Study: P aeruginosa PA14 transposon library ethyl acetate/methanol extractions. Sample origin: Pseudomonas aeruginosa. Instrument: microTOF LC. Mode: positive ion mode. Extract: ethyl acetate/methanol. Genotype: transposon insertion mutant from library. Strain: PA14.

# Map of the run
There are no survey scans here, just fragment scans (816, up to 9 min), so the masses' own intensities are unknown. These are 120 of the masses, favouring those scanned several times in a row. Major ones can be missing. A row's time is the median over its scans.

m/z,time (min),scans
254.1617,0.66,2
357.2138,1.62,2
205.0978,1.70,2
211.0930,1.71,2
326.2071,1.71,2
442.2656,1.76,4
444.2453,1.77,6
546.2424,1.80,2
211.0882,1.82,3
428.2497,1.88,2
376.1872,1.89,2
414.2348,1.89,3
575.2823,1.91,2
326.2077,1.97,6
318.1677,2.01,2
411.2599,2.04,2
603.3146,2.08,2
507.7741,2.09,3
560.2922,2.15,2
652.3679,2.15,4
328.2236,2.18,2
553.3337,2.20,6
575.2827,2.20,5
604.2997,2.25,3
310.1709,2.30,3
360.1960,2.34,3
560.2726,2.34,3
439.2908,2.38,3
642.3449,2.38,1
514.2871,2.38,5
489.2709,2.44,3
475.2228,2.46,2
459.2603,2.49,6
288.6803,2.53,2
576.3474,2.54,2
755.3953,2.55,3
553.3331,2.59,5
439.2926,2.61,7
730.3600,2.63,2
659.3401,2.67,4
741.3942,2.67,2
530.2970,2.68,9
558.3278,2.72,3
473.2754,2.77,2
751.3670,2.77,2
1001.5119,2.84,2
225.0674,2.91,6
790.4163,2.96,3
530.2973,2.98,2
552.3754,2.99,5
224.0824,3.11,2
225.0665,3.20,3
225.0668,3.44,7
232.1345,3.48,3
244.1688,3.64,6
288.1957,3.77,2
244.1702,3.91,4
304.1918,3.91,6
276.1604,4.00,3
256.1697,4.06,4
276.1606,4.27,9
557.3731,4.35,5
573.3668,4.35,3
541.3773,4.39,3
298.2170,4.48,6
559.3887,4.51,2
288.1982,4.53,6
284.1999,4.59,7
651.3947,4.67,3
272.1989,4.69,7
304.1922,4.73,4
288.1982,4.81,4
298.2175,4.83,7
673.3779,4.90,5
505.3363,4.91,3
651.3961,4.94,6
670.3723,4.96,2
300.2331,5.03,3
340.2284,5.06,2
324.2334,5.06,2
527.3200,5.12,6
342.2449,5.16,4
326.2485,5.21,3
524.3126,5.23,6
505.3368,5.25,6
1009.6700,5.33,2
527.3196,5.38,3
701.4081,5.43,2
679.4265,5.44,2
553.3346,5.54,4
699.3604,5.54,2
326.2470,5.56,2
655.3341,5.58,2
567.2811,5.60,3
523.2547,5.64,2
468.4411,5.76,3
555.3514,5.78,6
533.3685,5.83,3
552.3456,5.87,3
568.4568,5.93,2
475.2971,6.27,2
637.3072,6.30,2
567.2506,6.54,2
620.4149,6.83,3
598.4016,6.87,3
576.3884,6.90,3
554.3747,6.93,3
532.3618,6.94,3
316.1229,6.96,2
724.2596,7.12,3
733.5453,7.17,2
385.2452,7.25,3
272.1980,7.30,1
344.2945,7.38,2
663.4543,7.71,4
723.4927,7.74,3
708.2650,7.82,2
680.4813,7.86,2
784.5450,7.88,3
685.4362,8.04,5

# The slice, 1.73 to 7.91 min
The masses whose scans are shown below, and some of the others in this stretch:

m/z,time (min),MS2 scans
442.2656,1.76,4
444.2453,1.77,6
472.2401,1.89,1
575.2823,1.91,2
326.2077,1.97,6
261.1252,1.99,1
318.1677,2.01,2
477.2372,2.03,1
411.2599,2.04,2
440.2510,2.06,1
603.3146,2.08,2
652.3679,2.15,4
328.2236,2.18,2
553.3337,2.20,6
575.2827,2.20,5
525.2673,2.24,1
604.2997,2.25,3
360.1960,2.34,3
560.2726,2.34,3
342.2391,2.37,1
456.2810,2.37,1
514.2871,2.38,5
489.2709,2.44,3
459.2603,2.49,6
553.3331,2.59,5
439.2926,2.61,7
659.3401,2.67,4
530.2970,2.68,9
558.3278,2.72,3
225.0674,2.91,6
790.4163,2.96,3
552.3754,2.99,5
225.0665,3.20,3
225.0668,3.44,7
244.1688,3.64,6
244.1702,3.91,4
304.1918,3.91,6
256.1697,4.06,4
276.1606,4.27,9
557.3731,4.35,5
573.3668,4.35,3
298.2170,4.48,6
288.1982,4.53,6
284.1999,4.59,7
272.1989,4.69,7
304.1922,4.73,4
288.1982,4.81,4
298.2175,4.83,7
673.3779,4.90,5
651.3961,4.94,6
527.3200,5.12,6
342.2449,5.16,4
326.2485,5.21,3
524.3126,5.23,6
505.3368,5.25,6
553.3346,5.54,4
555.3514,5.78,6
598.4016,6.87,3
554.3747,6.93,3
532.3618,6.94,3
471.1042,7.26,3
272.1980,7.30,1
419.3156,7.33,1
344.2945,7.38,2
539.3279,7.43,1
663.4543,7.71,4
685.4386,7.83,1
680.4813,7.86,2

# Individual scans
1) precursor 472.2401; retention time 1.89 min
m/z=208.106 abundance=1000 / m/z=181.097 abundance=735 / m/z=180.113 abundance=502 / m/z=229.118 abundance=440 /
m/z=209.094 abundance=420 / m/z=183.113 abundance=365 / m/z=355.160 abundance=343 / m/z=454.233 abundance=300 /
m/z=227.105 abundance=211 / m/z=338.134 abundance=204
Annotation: Ion formula probably C20H34N5O8+. This scan alone may not settle the call.
Fragment ions:
  454.233 C20H32N5O7+ (loss of H2O)
  355.160 C15H23N4O6+ (loss of C5H11NO2)
  229.118 C10H17N2O4+
  183.113 C9H15N2O2+
  181.097 C9H13N2O2+
  180.113 C9H14N3O+

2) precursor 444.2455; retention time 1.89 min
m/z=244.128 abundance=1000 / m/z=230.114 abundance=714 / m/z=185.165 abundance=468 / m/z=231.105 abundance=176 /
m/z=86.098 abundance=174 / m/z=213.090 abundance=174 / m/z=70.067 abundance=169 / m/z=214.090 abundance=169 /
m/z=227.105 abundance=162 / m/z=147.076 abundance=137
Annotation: C19H34N5O7+; most likely C19H33N5O7 as [M+H]+. No structure assigned. This scan alone may not settle the call.
Fragment ions:
  230.114 C9H16N3O4+
  213.090 C14H13O2+
  185.165 C10H21N2O+
  147.076 C5H11N2O3+
  86.098 C5H12N+
  70.067 C4H8N+
Chance of each structure for C19H33N5O7 [M+H]+:
  CC(C)C(NC(=O)C1CCCN1C(=O)C(NC(=O)C(N)CCC(N)=O)C(C)O)C(=O)O (in silico): 11%
  none of these: 89%

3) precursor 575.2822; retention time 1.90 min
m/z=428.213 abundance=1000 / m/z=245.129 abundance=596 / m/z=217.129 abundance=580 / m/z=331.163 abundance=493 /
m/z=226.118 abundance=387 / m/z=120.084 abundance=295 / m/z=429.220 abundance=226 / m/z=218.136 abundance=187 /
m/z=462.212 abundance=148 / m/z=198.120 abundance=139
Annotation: Ion formula probably C27H39N6O8+.
Fragment ions:
  245.129 C14H17N2O2+
  226.118 C10H16N3O3+
  217.129 C8H17N4O3+
Chance of each structure for C27H38N6O8 [M+H]+:
  NC(=O)CCC(NC(=O)C1CCCN1C(=O)C1CCCN1C(=O)C(N)Cc1ccccc1)C(=O)NC(CO)C(=O)O: 31%
  none of these: 69%

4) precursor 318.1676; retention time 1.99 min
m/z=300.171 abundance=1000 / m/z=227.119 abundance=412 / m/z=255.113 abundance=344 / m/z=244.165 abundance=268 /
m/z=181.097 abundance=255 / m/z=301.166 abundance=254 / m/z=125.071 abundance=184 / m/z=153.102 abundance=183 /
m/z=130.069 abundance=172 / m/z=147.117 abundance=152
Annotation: Ion formula probably C18H24NO4+. This scan alone may not settle the call. Much of the strong signal is not assigned to this ion.

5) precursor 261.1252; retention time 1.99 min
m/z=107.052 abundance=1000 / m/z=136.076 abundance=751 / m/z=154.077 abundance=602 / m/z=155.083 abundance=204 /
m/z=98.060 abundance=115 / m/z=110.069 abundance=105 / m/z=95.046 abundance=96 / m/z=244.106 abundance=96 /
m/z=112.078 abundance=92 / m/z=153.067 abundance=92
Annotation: Likely cyclo(tyrosyl-prolyl), O=C1NC(Cc2ccc(O)cc2)C(=O)N2CCCC12 or a close isomer (C14H16N2O3, [M+H]+). Class: Carboxylic acids and derivatives.
Fragment ions:
  155.083 C7H11N2O2+ (loss of C7H6O)
  153.067 C7H9N2O2+ (loss of C7H8O)
  136.076 C8H10NO+ (loss of C6H7NO2)
  98.060 C5H8NO+ (loss of C9H9NO2)

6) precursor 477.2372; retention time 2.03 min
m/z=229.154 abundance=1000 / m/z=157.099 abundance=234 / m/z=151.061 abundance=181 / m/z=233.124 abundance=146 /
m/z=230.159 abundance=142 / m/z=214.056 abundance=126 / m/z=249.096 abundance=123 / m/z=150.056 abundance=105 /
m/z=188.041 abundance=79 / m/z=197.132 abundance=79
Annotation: C20H37N4O7S+; most likely C20H36N4O7S as [M+H]+. No structure assigned. This scan alone may not settle the call.
Fragment ions:
  233.124 C8H17N4O4+
  229.154 C11H21N2O3+
  197.132 C15H17+
  157.099 C12H13+
  150.056 C8H8NO2+
Chance of each structure for C20H36N4O7S [M+H]+:
  CCC(C)C(NC(=O)C1CCCN1C(=O)C(CCS(C)=O)NC(=O)C(N)C(C)O)C(=O)O (in silico): 7%
  CC(C)CC(NC(=O)C1CCCN1C(=O)C(CCS(C)=O)NC(=O)C(N)C(C)O)C(=O)O (in silico): 3%
  none of these: 90%

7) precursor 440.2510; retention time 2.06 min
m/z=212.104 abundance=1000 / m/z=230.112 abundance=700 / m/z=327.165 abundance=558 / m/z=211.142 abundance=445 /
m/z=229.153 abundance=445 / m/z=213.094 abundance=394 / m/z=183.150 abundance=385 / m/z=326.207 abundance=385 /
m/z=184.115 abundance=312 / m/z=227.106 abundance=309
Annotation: C20H34N5O6+; most likely C20H33N5O6 as [M+H]+. No structure assigned. This scan alone may not settle the call.
Fragment ions:
  327.165 C14H23N4O5+ (loss of C6H11NO)
  229.153 C11H21N2O3+
  227.106 C15H15O2+
  212.104 C9H14N3O3+
  183.150 C10H19N2O+
Chance of each structure for C20H33N5O6 [M+H]+:
  CCC(C)C(N)C(=O)N1CCCC1C(=O)NC(CC(N)=O)C(=O)N1CCCC1C(=O)O (in silico): 5%
  CC(C)CC(N)C(=O)N1CCCC1C(=O)NC(CC(N)=O)C(=O)N1CCCC1C(=O)O (in silico): 5%
  none of these: 90%

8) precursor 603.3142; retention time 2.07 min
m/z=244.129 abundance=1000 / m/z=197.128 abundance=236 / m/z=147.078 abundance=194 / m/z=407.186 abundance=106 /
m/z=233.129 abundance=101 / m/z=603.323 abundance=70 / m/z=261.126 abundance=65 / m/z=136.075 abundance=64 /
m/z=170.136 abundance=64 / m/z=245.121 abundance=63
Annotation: Likely CC(C)C(N)C(=O)N1CCCC1C(=O)NC(Cc1ccc(O)cc1)C(=O)N1CCCC1C(=O)NC(CCC(N)=O)C(=O)O or a close isomer (C29H42N6O8, [M+H]+).
Fragment ions:
  244.129 C10H18N3O4+
  233.129 C13H17N2O2+
  197.128 C10H17N2O2+
  136.075 C8H10NO+

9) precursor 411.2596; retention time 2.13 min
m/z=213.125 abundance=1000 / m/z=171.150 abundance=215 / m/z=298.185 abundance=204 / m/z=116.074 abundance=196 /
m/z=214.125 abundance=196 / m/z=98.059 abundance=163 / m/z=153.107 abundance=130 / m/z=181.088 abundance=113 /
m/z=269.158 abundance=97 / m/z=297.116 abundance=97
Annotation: [M+H]+ of C20H34N4O5; a weak lead is CC(C)C(N)C(=O)NC(C(=O)N1CCCC1C(=O)N1CCCC1C(=O)O)C(C)C or something close to it. This scan alone may not settle the call.
Fragment ions:
  297.116 C12H17N4O5+ (loss of C8H18)
  269.158 C12H21N4O3+ (loss of C8H14O2)
  214.125 C14H16NO+
  171.150 C9H19N2O+

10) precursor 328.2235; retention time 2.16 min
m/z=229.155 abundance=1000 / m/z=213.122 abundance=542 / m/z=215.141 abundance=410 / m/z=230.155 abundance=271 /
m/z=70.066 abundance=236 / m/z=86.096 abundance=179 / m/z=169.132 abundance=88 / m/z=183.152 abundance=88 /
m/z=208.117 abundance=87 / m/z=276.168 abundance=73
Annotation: C16H30N3O4+; most likely C16H29N3O4 as [M+H]+. No structure assigned.
Fragment ions:
  276.168 C15H22N3O2+
  229.155 C11H21N2O3+ (loss of C5H9NO)
  213.122 C10H17N2O3+ (loss of C6H13NO)
  169.132 C9H17N2O+ (loss of C7H13NO3)
  86.096 C5H12N+
  70.066 C4H8N+
Chance of each structure for C16H29N3O4 [M+H]+:
  Diprotin B, CC(C)CC(NC(=O)C1CCCN1C(=O)C(N)C(C)C)C(=O)O: 21%
  CCC(C)C(NC(=O)C1CCCN1C(=O)C(N)C(C)C)C(=O)O: 15%
  Ile-Pro-Val, CCC(C)C(N)C(=O)N1CCCC1C(=O)NC(C(=O)O)C(C)C: 10%
  none of these: 54%

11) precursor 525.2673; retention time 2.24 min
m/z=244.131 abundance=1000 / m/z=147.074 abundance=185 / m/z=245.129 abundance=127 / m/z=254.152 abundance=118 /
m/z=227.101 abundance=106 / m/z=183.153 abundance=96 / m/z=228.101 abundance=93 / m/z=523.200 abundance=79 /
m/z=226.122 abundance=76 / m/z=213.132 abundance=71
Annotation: C23H37N6O8+; most likely C23H36N6O8 as [M+H]+. No structure assigned. This scan alone may not settle the call.
Fragment ions:
  245.129 C14H17N2O2+
  228.101 C14H14NO2+
  226.122 C15H16NO+

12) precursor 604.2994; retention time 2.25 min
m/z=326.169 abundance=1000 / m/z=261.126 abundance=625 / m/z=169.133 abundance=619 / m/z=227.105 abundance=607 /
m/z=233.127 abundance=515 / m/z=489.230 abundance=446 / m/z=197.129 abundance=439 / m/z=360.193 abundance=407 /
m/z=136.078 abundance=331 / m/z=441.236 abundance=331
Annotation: C29H42N5O9+; most likely C29H41N5O9 as [M+H]+. No structure assigned. Class: Polypeptides. This scan alone may not settle the call.
Fragment ions:
  489.230 C24H33N4O7+ (loss of C5H9NO2)
  233.127 C13H17N2O2+
  197.129 C10H17N2O2+
  169.133 C9H17N2O+
Chance of each structure for C29H41N5O9 [M+H]+:
  beta-casochemotide-1, CC(C)C(NC(=O)C1CCCN1C(=O)C(N)Cc1ccc(O)cc1)C(=O)NC(CCC(=O)O)C(=O)N1CCCC1C(=O)O: 37%
  none of these: 63%

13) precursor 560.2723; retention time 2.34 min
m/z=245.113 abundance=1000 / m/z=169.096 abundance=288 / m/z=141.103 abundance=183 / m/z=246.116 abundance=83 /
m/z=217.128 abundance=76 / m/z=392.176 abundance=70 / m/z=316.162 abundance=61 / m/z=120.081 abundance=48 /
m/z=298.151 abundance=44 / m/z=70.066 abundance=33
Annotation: Likely CC(N)C(=O)N1CCCC1C(=O)NC(Cc1ccccc1)C(=O)N1CCCC1C(=O)NC(CCC(=O)O)C(=O)O or a close isomer (C27H37N5O8, [M+H]+).
Fragment ions:
  392.176 C14H26N5O8+ (loss of C13H12)
  245.113 C10H17N2O5+
  217.128 C8H17N4O3+
  169.096 C8H13N2O2+
  141.103 C7H13N2O+
  120.081 C8H10N+

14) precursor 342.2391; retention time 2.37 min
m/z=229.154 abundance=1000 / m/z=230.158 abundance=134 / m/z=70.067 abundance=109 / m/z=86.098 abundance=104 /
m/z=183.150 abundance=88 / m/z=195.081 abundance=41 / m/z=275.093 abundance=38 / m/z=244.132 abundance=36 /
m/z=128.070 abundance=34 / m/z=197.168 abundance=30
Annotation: Likely diprotin A, CCC(C)C(N)C(=O)N1CCCC1C(=O)NC(C(=O)O)C(C)CC or a close isomer (C17H31N3O4, [M+H]+).
Fragment ions:
  229.154 C11H21N2O3+ (loss of C6H11NO)
  183.150 C10H19N2O+ (loss of C7H13NO3)
  86.098 C5H12N+
Chance of each structure for C17H31N3O4 [M+H]+:
  diprotin A, CCC(C)C(N)C(=O)N1CCCC1C(=O)NC(C(=O)O)C(C)CC: 17%
  none of these: 83%

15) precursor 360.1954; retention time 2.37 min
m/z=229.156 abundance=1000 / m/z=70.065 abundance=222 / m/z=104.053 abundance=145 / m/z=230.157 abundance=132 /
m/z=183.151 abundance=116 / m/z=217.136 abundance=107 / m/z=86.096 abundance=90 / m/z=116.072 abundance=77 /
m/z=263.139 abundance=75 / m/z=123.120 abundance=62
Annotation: Ion formula probably C16H30N3O4S+.
Fragment ions:
  263.139 C14H19N2O3+
  229.156 C11H21N2O3+ (loss of C5H9NOS)
  183.151 C10H19N2O+ (loss of C6H11NO3S)
  116.072 C5H10NO2+
  104.053 C4H10NS+
  86.096 C5H12N+
  70.065 C4H8N+
Chance of each structure for C16H29N3O4S [M+H]+:
  Met-Pro-Ile, CCC(C)C(NC(=O)C1CCCN1C(=O)C(N)CCSC)C(=O)O: 33%
  Met-Ile-Pro, CCC(C)C(NC(=O)C(N)CCSC)C(=O)N1CCCC1C(=O)O: 7%
  Met-Pro-Leu, CSCCC(N)C(=O)N1CCCC1C(=O)NC(CC(C)C)C(=O)O: 5%
  none of these: 55%

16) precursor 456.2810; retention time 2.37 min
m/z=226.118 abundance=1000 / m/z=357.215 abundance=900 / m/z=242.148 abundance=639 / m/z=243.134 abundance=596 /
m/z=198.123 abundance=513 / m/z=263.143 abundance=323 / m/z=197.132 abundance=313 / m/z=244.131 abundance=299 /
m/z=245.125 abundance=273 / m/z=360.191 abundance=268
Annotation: C21H38N5O6+; most likely C21H37N5O6 as [M+H]+. No structure assigned.
Fragment ions:
  357.215 C16H29N4O5+ (loss of C5H9NO)
  245.125 C9H17N4O4+
  243.134 C11H19N2O4+
  226.118 C10H16N3O3+
  198.123 C9H16N3O2+
  197.132 C15H17+
Chance of each structure for C21H37N5O6 [M+H]+:
  CC(C)CC(NC(=O)C(CCC(N)=O)NC(=O)C1CCCN1C(=O)C(N)C(C)C)C(=O)O (in silico): 7%
  CCC(C)C(NC(=O)C(CCC(N)=O)NC(=O)C1CCCN1C(=O)C(N)C(C)C)C(=O)O (in silico): 4%
  none of these: 89%

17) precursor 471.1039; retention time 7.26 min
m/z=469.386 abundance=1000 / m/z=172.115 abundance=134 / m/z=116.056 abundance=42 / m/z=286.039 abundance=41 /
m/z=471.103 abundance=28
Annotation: Ion formula probably C26H16N4NaO4+. Another ion of the same compound would help confirm this. Much of the strong signal is not assigned to this ion.

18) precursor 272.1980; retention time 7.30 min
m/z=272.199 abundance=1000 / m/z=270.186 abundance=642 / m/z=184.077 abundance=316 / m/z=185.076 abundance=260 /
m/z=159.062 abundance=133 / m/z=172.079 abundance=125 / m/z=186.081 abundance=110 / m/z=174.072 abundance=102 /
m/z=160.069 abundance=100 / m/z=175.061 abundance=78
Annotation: Probably not a sample metabolite as such: magnesium adduct ion, MgC13H27N3Na+. This scan alone may not settle the call.

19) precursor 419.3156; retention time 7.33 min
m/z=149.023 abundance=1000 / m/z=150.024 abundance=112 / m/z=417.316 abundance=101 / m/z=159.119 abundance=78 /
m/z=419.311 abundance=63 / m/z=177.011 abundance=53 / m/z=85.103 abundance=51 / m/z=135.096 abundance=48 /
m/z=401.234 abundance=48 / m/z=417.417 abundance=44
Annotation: [M+H]+ of C26H42O4; a weak lead is Diisononyl phthalate, CC(C)CCCCCCOC(=O)c1ccccc1C(=O)OCCCCCCC(C)C or something close to it. This scan alone may not settle the call.
Fragment ions:
  419.311 precursor
  149.023 C8H5O3+
  85.103 C6H13+
Chance of each structure for C26H42O4 [M+H]+:
  Diisononyl phthalate, CC(C)CCCCCCOC(=O)c1ccccc1C(=O)OCCCCCCC(C)C: 8%
  Octyl decyl phthalate, CCCCCCCCCCOC(=O)c1ccccc1C(=O)OCCCCCCCC: 4%
  1-O-butyl 2-O-tetradecyl benzene-1,2-dicarboxylate, CCCCCCCCCCCCCCOC(=O)c1ccccc1C(=O)OCCCC: 3%
  none of these: 85%

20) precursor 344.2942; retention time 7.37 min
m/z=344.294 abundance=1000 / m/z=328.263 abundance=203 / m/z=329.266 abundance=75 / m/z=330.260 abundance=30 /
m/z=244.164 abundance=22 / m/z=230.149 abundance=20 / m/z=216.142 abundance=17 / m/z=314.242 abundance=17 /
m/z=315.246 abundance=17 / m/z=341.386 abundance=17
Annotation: Ion formula probably C23H38NO+. This scan alone may not settle the call.
Fragment ions:
  344.294 precursor
  328.263 C22H34NO+ (loss of CH4)

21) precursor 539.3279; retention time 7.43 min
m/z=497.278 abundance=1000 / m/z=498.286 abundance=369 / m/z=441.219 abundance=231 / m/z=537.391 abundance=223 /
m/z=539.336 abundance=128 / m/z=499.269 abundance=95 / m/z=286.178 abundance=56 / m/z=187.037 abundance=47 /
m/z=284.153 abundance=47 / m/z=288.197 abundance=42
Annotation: Ion formula probably C31H49NaO4P+. Another ion of the same compound would help confirm this.
Fragment ions:
  497.278 C28H43NaO4P+ (loss of C3H6)
  441.219 C24H35NaO4P+ (loss of C7H14)

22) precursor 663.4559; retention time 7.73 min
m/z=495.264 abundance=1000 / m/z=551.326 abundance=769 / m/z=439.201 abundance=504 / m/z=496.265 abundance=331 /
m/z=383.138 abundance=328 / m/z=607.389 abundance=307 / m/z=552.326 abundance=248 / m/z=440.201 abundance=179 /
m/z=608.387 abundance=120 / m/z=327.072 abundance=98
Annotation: [M+H]+ of C42H63O4P, probably Tris(2,4-di-tert-butylphenyl)phosphate, CC(C)(C)c1ccc(OP(=O)(Oc2ccc(C(C)(C)C)cc2C(C)(C)C)Oc2ccc(C(C)(C)C)cc2C(C)(C)C)c(C(C)(C)C)c1. Class: Organic phosphoric acids and derivatives.
Fragment ions:
  607.389 C38H56O4P+ (loss of C4H8)
  551.326 C34H48O4P+ (loss of C8H16)
  495.264 C30H40O4P+ (loss of C12H24)
  439.201 C26H32O4P+
  383.138 C22H24O4P+
Chance of each structure for C42H63O4P [M+H]+:
  Tris(2,4-di-tert-butylphenyl)phosphate, CC(C)(C)c1ccc(OP(=O)(Oc2ccc(C(C)(C)C)cc2C(C)(C)C)Oc2ccc(C(C)(C)C)cc2C(C)(C)C)c(C(C)(C)C)c1: 84%
  none of these: 16%

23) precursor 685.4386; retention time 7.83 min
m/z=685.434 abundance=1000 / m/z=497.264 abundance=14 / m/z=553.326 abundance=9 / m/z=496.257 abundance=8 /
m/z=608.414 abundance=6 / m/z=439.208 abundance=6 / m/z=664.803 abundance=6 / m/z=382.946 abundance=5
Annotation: Ion formula probably C42H63NaO4P+. Another ion of the same compound would help confirm this.

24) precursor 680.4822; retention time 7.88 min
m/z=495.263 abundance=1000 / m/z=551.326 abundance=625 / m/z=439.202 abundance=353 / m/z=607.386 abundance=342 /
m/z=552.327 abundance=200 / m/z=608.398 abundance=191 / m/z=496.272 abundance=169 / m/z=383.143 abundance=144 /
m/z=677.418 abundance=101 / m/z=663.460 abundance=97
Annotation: [M+NH4]+ of C42H63O4P, probably Tris(2,4-di-tert-butylphenyl)phosphate, CC(C)(C)c1ccc(OP(=O)(Oc2ccc(C(C)(C)C)cc2C(C)(C)C)Oc2ccc(C(C)(C)C)cc2C(C)(C)C)c(C(C)(C)C)c1.
Fragment ions:
  663.460 C42H64O4P+ (loss of NH3)
  607.386 C38H56O4P+ (loss of C4H11N)
  551.326 C34H48O4P+ (loss of C8H19N)
  495.263 C30H40O4P+ (loss of C12H27N)
  439.202 C26H32O4P+
  383.143 C22H24O4P+
Chance of each structure for C42H63O4P [M+NH4]+:
  Tris(2,4-di-tert-butylphenyl)phosphate, CC(C)(C)c1ccc(OP(=O)(Oc2ccc(C(C)(C)C)cc2C(C)(C)C)Oc2ccc(C(C)(C)C)cc2C(C)(C)C)c(C(C)(C)C)c1: 83%
  none of these: 17%

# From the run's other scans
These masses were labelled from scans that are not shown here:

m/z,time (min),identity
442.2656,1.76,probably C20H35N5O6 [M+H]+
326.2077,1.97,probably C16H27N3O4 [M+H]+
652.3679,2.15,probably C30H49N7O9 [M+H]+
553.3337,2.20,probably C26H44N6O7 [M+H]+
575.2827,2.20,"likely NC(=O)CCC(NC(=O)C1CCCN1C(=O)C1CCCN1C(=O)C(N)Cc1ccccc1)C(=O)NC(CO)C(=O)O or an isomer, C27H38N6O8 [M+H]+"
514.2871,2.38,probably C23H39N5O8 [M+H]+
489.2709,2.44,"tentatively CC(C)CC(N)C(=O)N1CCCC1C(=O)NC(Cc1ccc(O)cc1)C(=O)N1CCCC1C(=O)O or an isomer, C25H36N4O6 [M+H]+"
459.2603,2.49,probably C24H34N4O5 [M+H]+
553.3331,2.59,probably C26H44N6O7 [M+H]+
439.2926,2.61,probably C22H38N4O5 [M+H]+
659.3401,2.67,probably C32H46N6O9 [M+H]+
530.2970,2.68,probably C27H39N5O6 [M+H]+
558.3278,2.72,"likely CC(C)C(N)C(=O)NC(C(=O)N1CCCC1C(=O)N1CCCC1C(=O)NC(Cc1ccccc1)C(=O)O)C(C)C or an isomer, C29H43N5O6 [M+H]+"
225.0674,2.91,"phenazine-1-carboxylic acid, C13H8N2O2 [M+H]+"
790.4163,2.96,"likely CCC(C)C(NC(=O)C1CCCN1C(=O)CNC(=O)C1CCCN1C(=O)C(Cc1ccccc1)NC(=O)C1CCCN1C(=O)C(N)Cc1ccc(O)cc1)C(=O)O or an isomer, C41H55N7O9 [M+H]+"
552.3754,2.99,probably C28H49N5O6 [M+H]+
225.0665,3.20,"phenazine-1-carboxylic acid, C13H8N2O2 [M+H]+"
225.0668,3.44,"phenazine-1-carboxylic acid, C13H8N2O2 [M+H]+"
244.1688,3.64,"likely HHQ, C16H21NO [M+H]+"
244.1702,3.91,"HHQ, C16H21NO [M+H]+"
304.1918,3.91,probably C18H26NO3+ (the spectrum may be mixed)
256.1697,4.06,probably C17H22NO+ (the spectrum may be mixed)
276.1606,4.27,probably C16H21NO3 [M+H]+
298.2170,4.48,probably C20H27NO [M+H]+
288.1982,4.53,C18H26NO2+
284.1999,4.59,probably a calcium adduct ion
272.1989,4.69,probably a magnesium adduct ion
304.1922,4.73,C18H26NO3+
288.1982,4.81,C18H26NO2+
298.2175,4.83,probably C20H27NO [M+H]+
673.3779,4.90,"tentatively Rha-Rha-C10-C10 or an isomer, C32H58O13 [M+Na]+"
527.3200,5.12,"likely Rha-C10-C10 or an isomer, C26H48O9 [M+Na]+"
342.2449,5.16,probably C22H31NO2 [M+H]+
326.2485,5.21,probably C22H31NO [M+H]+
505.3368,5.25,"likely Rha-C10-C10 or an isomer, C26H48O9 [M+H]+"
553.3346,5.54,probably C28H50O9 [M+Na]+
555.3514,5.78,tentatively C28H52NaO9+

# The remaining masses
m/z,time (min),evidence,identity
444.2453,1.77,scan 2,probably C19H33N5O7 [M+H]+
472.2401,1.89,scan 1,tentatively C20H34N5O8+
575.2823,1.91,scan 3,tentatively C27H39N6O8+
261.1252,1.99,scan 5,"likely cyclo(tyrosyl-prolyl) or an isomer, C14H16N2O3 [M+H]+"
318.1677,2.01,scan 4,tentatively C18H24NO4+ (the spectrum may be mixed)
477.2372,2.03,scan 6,probably C20H36N4O7S [M+H]+
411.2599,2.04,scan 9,"tentatively CC(C)C(N)C(=O)NC(C(=O)N1CCCC1C(=O)N1CCCC1C(=O)O)C(C)C or an isomer, C20H34N4O5 [M+H]+"
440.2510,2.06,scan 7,probably C20H33N5O6 [M+H]+
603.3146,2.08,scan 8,"likely CC(C)C(N)C(=O)N1CCCC1C(=O)NC(Cc1ccc(O)cc1)C(=O)N1CCCC1C(=O)NC(CCC(N)=O)C(=O)O or an isomer, C29H42N6O8 [M+H]+"
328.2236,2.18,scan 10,probably C16H29N3O4 [M+H]+
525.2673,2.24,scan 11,probably C23H36N6O8 [M+H]+
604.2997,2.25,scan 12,probably C29H41N5O9 [M+H]+
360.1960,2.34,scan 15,tentatively C16H30N3O4S+
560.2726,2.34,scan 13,"likely CC(N)C(=O)N1CCCC1C(=O)NC(Cc1ccccc1)C(=O)N1CCCC1C(=O)NC(CCC(=O)O)C(=O)O or an isomer, C27H37N5O8 [M+H]+"
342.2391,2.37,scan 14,"likely diprotin A or an isomer, C17H31N3O4 [M+H]+"
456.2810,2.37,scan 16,probably C21H37N5O6 [M+H]+
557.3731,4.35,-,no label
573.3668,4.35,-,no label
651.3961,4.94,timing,probably [M+H]+ of the molecule that gives 673.3779 (tentatively Rha-Rha-C10-C10 or an isomer)
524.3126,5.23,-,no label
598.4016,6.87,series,"likely a PEG-type polymer or detergent, one of a series 44.026 Da apart in neutral mass"
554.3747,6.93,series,"likely a PEG-type polymer or detergent, one of a series 44.026 Da apart in neutral mass"
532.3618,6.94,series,"likely a PEG-type polymer or detergent, one of a series 44.026 Da apart in neutral mass"
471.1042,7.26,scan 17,tentatively C26H16N4NaO4+ (the spectrum may be mixed)
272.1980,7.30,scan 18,probably a magnesium adduct ion
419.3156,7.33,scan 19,"tentatively Diisononyl phthalate or an isomer, C26H42O4 [M+H]+, usually a lab contaminant"
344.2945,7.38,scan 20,tentatively C23H38NO+
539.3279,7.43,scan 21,tentatively C31H49NaO4P+
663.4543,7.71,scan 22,"likely Tris(2,4-di-tert-butylphenyl)phosphate, C42H63O4P [M+H]+, usually a lab contaminant"
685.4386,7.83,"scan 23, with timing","probably [M+Na]+ of the molecule that gives 680.4813 (likely Tris(2,4-di-tert-butylphenyl)phosphate), usually a lab contaminant"
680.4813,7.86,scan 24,"likely Tris(2,4-di-tert-butylphenyl)phosphate, C42H63O4P [M+NH4]+, usually a lab contaminant"

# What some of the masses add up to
- At 4.90 min, 2 masses probably come from one molecule, tentatively Rha-Rha-C10-C10 or an isomer (C32H58O13): 673.3779 [M+Na]+ and 651.3961 [M+H]+.
- At 7.86 min, 2 masses probably come from one molecule, likely Tris(2,4-di-tert-butylphenyl)phosphate (C42H63O4P), usually a lab contaminant: 680.4813 [M+NH4]+ and 685.4386 [M+Na]+.